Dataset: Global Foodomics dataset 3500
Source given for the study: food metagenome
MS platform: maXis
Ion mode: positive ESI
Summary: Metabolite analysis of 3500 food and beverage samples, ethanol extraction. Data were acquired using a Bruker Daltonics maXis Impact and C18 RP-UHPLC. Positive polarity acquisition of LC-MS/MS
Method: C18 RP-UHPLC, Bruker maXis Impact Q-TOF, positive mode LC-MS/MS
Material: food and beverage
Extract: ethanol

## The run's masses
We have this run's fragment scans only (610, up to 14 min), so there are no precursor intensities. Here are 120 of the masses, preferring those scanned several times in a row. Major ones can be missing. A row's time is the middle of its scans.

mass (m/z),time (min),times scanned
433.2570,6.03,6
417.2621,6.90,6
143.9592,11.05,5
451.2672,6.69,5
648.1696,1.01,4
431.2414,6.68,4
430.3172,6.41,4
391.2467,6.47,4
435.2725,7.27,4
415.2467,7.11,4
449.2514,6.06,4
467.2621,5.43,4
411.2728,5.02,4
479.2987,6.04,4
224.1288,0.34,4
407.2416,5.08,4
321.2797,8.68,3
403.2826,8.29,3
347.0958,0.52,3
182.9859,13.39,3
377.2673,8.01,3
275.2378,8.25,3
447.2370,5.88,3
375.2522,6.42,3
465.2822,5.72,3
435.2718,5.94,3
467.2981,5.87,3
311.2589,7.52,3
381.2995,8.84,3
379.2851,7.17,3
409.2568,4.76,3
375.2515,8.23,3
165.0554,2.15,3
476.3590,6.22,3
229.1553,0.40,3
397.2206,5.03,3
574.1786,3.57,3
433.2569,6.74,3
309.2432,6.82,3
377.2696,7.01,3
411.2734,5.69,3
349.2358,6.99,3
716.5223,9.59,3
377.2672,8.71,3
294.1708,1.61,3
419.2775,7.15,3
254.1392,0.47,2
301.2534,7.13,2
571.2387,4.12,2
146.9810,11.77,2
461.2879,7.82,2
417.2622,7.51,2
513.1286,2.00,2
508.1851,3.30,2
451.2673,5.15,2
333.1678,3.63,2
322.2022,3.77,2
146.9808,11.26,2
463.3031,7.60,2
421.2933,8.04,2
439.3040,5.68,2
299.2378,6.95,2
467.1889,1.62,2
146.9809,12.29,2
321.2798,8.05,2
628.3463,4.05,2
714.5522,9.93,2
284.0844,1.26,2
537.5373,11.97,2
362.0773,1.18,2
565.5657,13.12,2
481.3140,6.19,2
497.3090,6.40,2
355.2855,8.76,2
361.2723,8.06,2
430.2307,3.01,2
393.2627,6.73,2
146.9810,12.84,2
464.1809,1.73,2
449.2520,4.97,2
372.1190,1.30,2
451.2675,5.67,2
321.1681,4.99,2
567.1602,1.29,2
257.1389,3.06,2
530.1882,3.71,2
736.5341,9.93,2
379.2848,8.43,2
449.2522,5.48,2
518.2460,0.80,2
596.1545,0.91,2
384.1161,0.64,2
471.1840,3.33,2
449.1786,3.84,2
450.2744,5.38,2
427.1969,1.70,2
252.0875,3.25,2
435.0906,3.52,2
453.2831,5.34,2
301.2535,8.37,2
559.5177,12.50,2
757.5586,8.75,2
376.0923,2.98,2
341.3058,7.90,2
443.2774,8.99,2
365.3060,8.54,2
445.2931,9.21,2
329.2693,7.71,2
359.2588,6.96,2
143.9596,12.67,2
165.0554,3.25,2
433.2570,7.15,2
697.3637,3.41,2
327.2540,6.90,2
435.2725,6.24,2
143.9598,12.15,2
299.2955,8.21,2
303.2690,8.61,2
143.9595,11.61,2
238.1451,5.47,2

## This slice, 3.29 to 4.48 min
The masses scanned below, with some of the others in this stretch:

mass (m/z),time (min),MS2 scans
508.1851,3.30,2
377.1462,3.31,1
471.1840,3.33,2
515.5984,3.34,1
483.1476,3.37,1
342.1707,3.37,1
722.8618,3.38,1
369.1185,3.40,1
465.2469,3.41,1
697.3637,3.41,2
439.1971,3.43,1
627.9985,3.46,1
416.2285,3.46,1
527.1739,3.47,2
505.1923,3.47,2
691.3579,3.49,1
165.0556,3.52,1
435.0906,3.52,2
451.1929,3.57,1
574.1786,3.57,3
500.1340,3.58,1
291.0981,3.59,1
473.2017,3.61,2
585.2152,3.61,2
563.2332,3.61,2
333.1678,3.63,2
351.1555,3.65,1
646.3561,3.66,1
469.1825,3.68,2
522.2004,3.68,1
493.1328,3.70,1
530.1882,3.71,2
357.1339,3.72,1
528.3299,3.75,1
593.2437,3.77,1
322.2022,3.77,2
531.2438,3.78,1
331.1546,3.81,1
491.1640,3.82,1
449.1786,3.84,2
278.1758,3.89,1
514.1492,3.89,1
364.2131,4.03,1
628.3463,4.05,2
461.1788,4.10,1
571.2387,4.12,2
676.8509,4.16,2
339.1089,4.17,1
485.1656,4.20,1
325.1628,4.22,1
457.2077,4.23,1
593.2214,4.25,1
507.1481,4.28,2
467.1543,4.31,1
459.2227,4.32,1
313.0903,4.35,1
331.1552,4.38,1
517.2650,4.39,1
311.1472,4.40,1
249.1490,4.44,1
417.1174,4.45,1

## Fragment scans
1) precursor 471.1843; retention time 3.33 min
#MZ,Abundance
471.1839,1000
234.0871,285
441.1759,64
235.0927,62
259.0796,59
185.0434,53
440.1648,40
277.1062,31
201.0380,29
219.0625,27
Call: Ion C20H32NaO11+, likely [M+Na]+ of C20H32O11; structure open. (p = 0.97). Class: Benzene and substituted derivatives.
Chance of each structure for C20H32O11 [M+Na]+: COc1cc(CCCO)cc(OC)c1OC(CO)COC1OC(CO)C(O)C(O)C1O (in silico) (19%); COc1cc(OC(CO)COC2OC(CO)C(O)C(O)C2O)c(OC)cc1CCCO (13%); not listed (68%)
Annotated peaks: 185.0434 C6H10NaO5+; 201.0380 C6H10NaO6+; 234.0871 C11H15NaO4+•; 259.0796 C9H16NaO7+; 277.1062 C13H18NaO5+; 441.1759 C19H30NaO10+ (CH2O lost); 471.1839 C20H32NaO11+ precursor

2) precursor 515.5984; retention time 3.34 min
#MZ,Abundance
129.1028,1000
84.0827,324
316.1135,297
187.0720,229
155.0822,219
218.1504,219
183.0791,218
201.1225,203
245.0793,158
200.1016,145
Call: No annotation.

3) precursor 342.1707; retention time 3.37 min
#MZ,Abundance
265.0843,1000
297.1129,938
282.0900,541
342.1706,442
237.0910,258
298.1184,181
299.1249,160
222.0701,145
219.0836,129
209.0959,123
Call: Tentative composition C20H24NO4+. A better scan would help confirm this. (p = 0.72).
Chance of each structure: Magnoflorine, COc1cc2c3c(c1[O-])-c1c(ccc(OC)c1O)CC3[N+](C)(C)CC2 as [M+H]+ (12%); COc1cc2c(cc1O)CC1c3c(cc(O)c(OC)c3-2)CC[N+]1(C)C as [M]+ (3%); not listed (85%)
Annotated peaks: 222.0701 C15H10O2+•; 237.0910 C16H13O2+; 282.0900 C17H14O4+•; 297.1129 C18H17O4+ (C2H7N lost); 342.1706 C20H24NO4+ precursor

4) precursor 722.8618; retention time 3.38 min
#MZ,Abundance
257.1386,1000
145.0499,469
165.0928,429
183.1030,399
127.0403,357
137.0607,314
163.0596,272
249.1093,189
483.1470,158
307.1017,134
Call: Fragments with one fitting formula: 165.0928 C10H13O2+, 127.0403 C6H7O3+.

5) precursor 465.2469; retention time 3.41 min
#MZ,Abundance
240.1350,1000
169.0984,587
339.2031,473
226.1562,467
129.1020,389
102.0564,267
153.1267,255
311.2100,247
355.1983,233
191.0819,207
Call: Fragments with one fitting formula: 102.0564 C4H8NO2+.

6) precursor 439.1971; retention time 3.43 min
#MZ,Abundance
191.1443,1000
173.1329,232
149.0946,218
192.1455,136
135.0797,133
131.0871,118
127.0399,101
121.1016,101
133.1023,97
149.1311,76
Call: Tentative composition C22H31O9+. (p = 0.59).
Annotated peaks: 121.1016 C9H13+; 127.0399 C6H7O3+; 131.0871 C10H11+; 133.1023 C10H13+; 173.1329 C13H17+; 191.1443 C13H19O+

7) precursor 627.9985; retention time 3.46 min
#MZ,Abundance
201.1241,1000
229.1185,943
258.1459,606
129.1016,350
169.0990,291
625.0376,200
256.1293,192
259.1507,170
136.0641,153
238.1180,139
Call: Not annotated.

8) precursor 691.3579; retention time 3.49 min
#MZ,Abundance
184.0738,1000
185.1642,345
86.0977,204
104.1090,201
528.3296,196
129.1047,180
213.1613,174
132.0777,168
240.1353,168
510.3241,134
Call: Fragments with one fitting formula: 86.0977 C5H12N+.

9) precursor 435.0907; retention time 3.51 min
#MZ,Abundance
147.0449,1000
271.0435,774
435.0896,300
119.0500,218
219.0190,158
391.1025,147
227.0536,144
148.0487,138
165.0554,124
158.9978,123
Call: Ion C18H20NaO11+, likely [M+Na]+ of C18H20O11; structure open. (p = 0.97).
Annotated peaks: 119.0500 C8H7O+; 147.0449 C9H7O2+; 165.0554 C9H9O3+; 227.0536 C8H12NaO6+; 271.0435 C9H12NaO8+; 391.1025 C17H20NaO9+ (CO2 lost); 435.0896 C18H20NaO11+ precursor

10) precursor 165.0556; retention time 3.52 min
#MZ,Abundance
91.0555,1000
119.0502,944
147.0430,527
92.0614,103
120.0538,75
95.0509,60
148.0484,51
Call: Ion formula C9H9O3+; adduct and structure open. (p = 1.00). Class: Cinnamic acids and derivatives.
Annotated peaks: 91.0555 C7H7+ (C2H2O3 lost); 119.0502 C8H7O+ (CH2O2 lost)

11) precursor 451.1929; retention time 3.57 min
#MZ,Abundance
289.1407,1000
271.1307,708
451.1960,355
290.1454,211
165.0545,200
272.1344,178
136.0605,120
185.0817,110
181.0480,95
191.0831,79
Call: Precursor loses C6H10O5 to 289.1407, C6H12O6 to 271.1307.

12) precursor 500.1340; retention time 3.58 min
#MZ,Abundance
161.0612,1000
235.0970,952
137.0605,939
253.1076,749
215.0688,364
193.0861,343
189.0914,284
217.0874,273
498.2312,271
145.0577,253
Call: Not annotated.

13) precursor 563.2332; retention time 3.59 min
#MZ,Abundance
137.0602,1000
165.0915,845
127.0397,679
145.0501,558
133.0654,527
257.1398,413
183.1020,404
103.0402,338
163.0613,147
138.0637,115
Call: Fragments with one fitting formula: 103.0402 C4H7O3+.

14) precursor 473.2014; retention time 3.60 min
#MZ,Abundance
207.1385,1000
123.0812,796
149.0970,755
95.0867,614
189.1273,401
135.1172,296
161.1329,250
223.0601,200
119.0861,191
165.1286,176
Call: Ion formula C22H33O11+; adduct and structure open. (p = 0.99).
Annotated peaks: 95.0867 C7H11+; 119.0861 C9H11+; 123.0812 C8H11O+; 135.1172 C10H15+; 149.0970 C10H13O+; 161.1329 C12H17+; 165.1286 C11H17O+; 207.1385 C13H19O2+

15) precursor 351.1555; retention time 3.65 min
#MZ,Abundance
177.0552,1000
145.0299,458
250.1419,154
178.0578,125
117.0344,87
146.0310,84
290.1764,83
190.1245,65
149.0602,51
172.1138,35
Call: Tentative composition C17H23N2O6+. (p = 0.63).
Chance of each structure for C17H22N2O6 [M+H]+: COc1cc(C=CC(=O)OCC(=O)NCC(=O)NC(C)C)ccc1O (20%); CCNC(=O)C(C)NC(=O)COC(=O)C=Cc1ccc(O)c(OC)c1 (5%); COc1cc(C=CC(=O)OCC(=O)NC(=O)NCC(C)C)ccc1O (3%); not listed (72%)
Annotated peaks: 117.0344 C8H5O+; 145.0299 C9H5O2+; 149.0602 C9H9O2+; 177.0552 C10H9O3+; 190.1245 C12H16NO+

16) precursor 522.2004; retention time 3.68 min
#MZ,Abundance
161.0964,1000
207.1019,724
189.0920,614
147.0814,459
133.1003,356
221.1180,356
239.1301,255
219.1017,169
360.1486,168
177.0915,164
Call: Precursor loses C6H10O5 to 360.1486.

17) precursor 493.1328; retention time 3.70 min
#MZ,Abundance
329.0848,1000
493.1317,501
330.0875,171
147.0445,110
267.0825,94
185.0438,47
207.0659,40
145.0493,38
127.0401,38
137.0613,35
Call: Ion C21H26NaO12+, likely [M+Na]+ of C21H26O12; structure open. (p = 0.93).
Chance of each structure for C21H26O12 [M+Na]+: CC(O)(CC(=O)O)CC(=O)OCC1OC(OC(=O)C=Cc2ccc(O)cc2)C(O)C(O)C1O (in silico) (7%); CC(O)(CC(=O)O)CC(=O)OCC1OC(Oc2ccc(C=CC(=O)O)cc2)C(O)C(O)C1O (in silico) (4%); not listed (89%)
Annotated peaks: 147.0445 C9H7O2+; 185.0438 C6H10NaO5+; 207.0659 C11H11O4+; 267.0825 C20H11O+; 329.0848 C12H18NaO9+; 493.1317 C21H26NaO12+ precursor

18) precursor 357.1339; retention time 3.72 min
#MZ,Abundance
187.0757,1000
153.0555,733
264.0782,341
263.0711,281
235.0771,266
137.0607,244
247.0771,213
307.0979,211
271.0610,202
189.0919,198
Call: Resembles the [M+H-H2O]+ spectrum of Deoxypumilin (C=C1C(=O)OC2C3C(C)=CC(=O)C3=C(C)C(OC(=O)C(C)=CC)C(O)C12, m/z 341.1384); the precursor differs by +O. Ion formula C20H21O6+. Treat the relationship as a lead only.
Annotated peaks: 137.0607 C8H9O2+; 153.0555 C8H9O3+; 187.0757 C12H11O2+; 189.0919 C12H13O2+; 235.0771 C16H11O2+; 247.0771 C17H11O2+; 263.0711 C17H11O3+; 264.0782 C17H12O3+•; 307.0979 C19H15O4+

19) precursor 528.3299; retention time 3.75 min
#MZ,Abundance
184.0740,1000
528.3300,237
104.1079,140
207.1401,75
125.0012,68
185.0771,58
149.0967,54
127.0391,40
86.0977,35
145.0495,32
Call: Tentatively the lipid LPC 16:0;O2 (C24H50NO9P, [M+H]+). (p = 0.82).
Annotated peaks: 104.1079 C5H14NO+; 125.0012 C2H6O4P+; 127.0391 C6H7O3+; 149.0967 C10H13O+; 184.0740 C5H15NO4P+; 207.1401 C13H19O2+; 528.3300 C24H51NO9P+ precursor

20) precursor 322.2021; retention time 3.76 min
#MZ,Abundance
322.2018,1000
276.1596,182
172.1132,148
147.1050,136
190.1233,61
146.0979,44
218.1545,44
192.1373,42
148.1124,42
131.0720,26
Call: Tentative formulas, best first: C18H28NO4+, score 0.79. If C18H28NO4+: assigned ions: 276.1596 C16H22NO3+, 218.1545 C14H20NO+, 190.1233 C12H16NO+, 172.1132 C12H14N+, 148.1124 C10H14N+, 146.0979 C10H12N+, 131.0720 C6H11O3+. Precursor loses C2H6O to 276.1596.

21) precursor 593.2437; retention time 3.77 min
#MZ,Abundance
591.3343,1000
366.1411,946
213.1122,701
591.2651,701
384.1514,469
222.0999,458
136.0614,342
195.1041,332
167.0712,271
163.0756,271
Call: No confident match or formula.

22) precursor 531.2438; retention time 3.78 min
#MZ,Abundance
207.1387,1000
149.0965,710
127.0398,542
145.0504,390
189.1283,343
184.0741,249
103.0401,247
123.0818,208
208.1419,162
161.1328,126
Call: Ion C25H39O12+, likely [M+H]+ of C25H38O12; structure open. (p = 0.78).
Annotated peaks: 103.0401 C4H7O3+; 123.0818 C8H11O+; 127.0398 C6H7O3+; 145.0504 C6H9O4+; 149.0965 C10H13O+; 161.1328 C12H17+; 189.1283 C13H17O+; 207.1387 C13H19O2+

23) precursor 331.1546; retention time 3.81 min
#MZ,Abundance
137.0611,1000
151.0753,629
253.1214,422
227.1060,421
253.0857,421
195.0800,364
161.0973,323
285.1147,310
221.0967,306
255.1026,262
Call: Ion C19H23O5+, likely [M+H]+ of C19H22O5; structure open. (p = 0.98).
Annotated peaks: 137.0611 C8H9O2+; 151.0753 C9H11O2+; 161.0973 C11H13O+; 221.0967 C16H13O+; 255.1026 C16H15O3+ (C3H8O2 lost); 285.1147 C17H17O4+ (C2H6O lost)

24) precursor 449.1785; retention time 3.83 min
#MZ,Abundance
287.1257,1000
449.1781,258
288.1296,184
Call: Ion C21H30NaO9+, likely [M+Na]+ of C21H30O9; structure open. (p = 0.93).
Annotated peaks: 287.1257 C15H20NaO4+; 449.1781 C21H30NaO9+ precursor

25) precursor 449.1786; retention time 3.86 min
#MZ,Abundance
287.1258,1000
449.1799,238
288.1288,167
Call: Ion C21H30NaO9+, likely [M+Na]+ of C21H30O9; structure open. (p = 0.93).
Annotated peaks: 287.1258 C15H20NaO4+; 449.1799 C21H30NaO9+ precursor

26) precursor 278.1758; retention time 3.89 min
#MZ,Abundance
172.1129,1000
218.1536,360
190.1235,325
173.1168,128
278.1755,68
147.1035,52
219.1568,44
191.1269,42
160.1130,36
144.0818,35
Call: Ion formula C16H24NO3+; adduct and structure open. (p = 0.93).
Chance of each structure for C16H23NO3 [M+H]+: CC(=O)OCCCN1CCc2cc(CC(C)O)ccc21 (5%); Cc1ccccc1C1CC(O)C(O)C1NC(=O)C(C)C (3%); ethyl 2-(3-methoxypiperidin-2-yl)-2-phenylacetate, CCOC(=O)C(c1ccccc1)C1NCCCC1OC (3%); not listed (89%)
Annotated peaks: 172.1129 C12H14N+; 190.1235 C12H16NO+ (C4H8O2 lost); 278.1755 C16H24NO3+ precursor

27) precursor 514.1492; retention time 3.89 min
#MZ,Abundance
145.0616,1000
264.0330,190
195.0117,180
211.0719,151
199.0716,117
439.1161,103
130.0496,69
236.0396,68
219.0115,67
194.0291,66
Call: Precursor loses C2H5NO2 to 439.1161. Fragments with one fitting formula: 145.0616 C5H9N2O3+.

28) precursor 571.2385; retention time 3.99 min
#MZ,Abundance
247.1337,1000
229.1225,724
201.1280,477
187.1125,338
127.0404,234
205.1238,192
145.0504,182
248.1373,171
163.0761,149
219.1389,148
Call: Ion C27H39O13+, likely [M+H]+ of C27H38O13; structure open. (p = 0.93).
Chance of each structure for C27H38O13 [M+H]+: CC(C=CC1(O)C(C)=CC(=O)CC1(C)C)=CC(=O)OC(C)(CC(=O)O)CC(=O)OC1OC(CO)C(O)C(O)C1O (in silico) (11%); CC(C=CC1C(C)=CC(=O)CC1(C)C(=O)O)=CCOC1OC(COC(=O)CC(C)(O)CC(=O)O)C(O)C(O)C1O (in silico) (4%); not listed (85%)
Annotated peaks: 127.0404 C6H7O3+; 145.0504 C6H9O4+; 163.0761 C10H11O2+; 187.1125 C13H15O+; 201.1280 C14H17O+; 205.1238 C13H17O2+; 219.1389 C14H19O2+; 229.1225 C15H17O2+; 247.1337 C15H19O3+

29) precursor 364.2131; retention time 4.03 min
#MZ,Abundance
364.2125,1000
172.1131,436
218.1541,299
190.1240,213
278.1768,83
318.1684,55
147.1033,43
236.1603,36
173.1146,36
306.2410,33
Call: Ion C20H30NO5+, likely [M+H]+ of C20H29NO5; structure open. A better scan would help confirm this. (p = 0.84).
Chance of each structure for C20H29NO5 [M+H]+: C=C1CCC(O)C2(C)CCC3C(CN4CCCC4C(=O)O)C(=O)OC3C12 (11%); CC1=C2C3OC(=O)C(CN4CCCC4C(=O)O)C3(O)CCC2(C)CCC1 (4%); CC1=CC(O)C2C(CC(C)=CCC1)OC(=O)C2CN1CCCC1C(=O)O (in silico) (4%); not listed (81%)
Annotated peaks: 147.1033 C7H15O3+; 172.1131 C12H14N+; 190.1240 C12H16NO+; 218.1541 C14H20NO+; 278.1768 C16H24NO3+ (C4H6O2 lost); 364.2125 C20H30NO5+ precursor

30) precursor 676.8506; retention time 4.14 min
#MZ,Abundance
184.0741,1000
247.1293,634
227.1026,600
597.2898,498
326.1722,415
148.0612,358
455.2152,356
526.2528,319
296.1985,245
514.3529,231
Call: Unknown.

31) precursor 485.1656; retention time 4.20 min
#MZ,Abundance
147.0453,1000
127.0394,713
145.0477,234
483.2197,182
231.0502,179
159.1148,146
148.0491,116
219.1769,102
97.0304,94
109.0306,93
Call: Unknown.

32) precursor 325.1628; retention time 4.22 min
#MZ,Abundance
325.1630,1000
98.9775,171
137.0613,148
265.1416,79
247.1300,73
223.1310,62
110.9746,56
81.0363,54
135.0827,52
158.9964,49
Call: Tentative composition C15H26NaO6+. The call may need more than this one scan.

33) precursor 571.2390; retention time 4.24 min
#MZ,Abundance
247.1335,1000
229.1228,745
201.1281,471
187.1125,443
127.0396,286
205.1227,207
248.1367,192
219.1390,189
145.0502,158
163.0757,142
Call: Ion C27H39O13+, likely [M+H]+ of C27H38O13; structure open. (p = 0.93).
Chance of each structure for C27H38O13 [M+H]+: CC(C=CC1(O)C(C)=CC(=O)CC1(C)C)=CC(=O)OC(C)(CC(=O)O)CC(=O)OC1OC(CO)C(O)C(O)C1O (in silico) (11%); CC(C=CC1C(C)=CC(=O)CC1(C)C(=O)O)=CCOC1OC(COC(=O)CC(C)(O)CC(=O)O)C(O)C(O)C1O (in silico) (4%); not listed (85%)
Annotated peaks: 127.0396 C6H7O3+; 145.0502 C6H9O4+; 163.0757 C10H11O2+; 187.1125 C13H15O+; 201.1281 C14H17O+; 205.1227 C13H17O2+; 219.1390 C14H19O2+; 229.1228 C15H17O2+; 247.1335 C15H19O3+

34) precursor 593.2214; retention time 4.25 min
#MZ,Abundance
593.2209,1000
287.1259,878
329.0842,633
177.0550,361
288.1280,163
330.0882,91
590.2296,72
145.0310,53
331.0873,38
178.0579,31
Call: Ion C27H38NaO13+, likely [M+Na]+ of C27H38O13; structure open. This ion alone may not settle the call. (p = 0.87).
Annotated peaks: 177.0550 C10H9O3+; 287.1259 C15H20NaO4+; 593.2209 C27H38NaO13+ precursor

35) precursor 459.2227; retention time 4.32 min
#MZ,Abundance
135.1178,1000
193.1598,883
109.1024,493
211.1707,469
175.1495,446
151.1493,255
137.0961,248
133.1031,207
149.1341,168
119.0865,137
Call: Tentatively CC1=CC(=O)CC(C)(C)C1CCC(C)OC1OC(COC(=O)CC(=O)O)C(O)C(O)C1O or a related isomer (C22H34O10, [M+H]+). (p = 0.67). Class: Fatty Acyls.
Annotated peaks: 109.1024 C8H13+; 119.0865 C9H11+; 135.1178 C10H15+; 137.0961 C9H13O+; 149.1341 C11H17+; 151.1493 C11H19+; 175.1495 C13H19+; 193.1598 C13H21O+; 211.1707 C13H23O2+

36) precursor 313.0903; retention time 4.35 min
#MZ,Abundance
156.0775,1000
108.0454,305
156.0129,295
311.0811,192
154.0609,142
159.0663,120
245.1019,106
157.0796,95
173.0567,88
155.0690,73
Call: Tentative formulas, best first: C10H13N6O6+, score 0.18. Fragments with one fitting formula: 173.0567 C6H9N2O4+, 156.0775 C6H10N3O2+, 108.0454 C6H6NO+.

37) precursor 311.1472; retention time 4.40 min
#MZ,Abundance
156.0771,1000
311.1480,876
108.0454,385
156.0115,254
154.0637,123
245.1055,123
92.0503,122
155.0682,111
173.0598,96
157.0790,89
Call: Possibly a dimer of the ion at 156.0771. Fragments with one fitting formula: 156.0771 C6H10N3O2+, 108.0454 C6H6NO+, 92.0503 C6H6N+.

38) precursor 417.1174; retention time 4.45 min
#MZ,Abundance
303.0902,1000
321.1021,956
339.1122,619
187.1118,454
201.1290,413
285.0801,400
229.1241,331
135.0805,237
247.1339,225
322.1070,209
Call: Tentative composition C19H22NaO9+. Much of the strong signal is not assigned to this ion.

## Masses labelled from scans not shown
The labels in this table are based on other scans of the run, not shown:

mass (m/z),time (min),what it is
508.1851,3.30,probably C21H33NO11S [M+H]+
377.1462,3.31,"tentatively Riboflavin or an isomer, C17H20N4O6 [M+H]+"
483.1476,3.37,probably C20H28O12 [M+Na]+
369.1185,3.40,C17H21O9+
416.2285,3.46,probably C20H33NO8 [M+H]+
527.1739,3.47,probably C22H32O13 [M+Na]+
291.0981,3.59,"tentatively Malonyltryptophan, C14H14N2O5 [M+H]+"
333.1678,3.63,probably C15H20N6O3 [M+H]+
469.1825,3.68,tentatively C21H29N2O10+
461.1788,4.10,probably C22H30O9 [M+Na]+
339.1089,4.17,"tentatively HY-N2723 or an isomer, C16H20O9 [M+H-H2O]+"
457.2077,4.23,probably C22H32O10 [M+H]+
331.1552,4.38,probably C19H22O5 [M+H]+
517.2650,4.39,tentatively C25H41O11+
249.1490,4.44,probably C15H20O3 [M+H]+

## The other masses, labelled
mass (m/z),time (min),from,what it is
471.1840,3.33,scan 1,probably C20H32O11 [M+Na]+
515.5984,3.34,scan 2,no label
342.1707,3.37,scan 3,tentatively C20H24NO4+
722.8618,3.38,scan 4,no label
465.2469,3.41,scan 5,no label
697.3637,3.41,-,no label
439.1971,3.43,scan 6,tentatively C22H31O9+
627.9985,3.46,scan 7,no label
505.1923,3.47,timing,probably [M+H]+ of the molecule that gives 527.1739 (C22H32O13)
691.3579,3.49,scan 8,no label
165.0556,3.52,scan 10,C9H9O3+
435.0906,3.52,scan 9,probably C18H20O11 [M+Na]+
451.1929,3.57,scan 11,no label
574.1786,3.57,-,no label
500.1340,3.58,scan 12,no label
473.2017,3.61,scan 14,C22H33O11+
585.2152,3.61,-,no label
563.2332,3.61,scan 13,no label
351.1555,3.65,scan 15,tentatively C17H23N2O6+
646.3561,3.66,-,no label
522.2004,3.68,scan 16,no label
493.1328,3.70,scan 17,probably C21H26O12 [M+Na]+
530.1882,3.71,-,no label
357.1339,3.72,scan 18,C20H21O6+
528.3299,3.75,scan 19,"tentatively LPC 16:0;O2, C24H50NO9P [M+H]+"
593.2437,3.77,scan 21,no label
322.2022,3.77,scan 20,no label
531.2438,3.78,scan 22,probably C25H38O12 [M+H]+
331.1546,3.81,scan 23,probably C19H22O5 [M+H]+
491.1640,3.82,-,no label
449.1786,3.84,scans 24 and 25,probably C21H30O9 [M+Na]+
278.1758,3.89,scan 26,C16H24NO3+
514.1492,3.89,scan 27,no label
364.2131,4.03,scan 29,probably C20H29NO5 [M+H]+
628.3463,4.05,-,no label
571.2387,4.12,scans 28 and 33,probably C27H38O13 [M+H]+
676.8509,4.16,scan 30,no label
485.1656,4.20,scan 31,no label
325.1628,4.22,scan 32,tentatively C15H26NaO6+
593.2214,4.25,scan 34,probably C27H38O13 [M+Na]+
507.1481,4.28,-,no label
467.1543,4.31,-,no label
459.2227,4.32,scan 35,"tentatively CC1=CC(=O)CC(C)(C)C1CCC(C)OC1OC(COC(=O)CC(=O)O)C(O)C(O)C1O or an isomer, C22H34O10 [M+H]+"
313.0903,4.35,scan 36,no label
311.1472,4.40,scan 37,no label
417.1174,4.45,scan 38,tentatively C19H22NaO9+ (the spectrum may be mixed)

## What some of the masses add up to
- At 3.47 min, 2 masses probably come from one molecule, C22H32O13: 527.1739 [M+Na]+ and 505.1923 [M+H]+.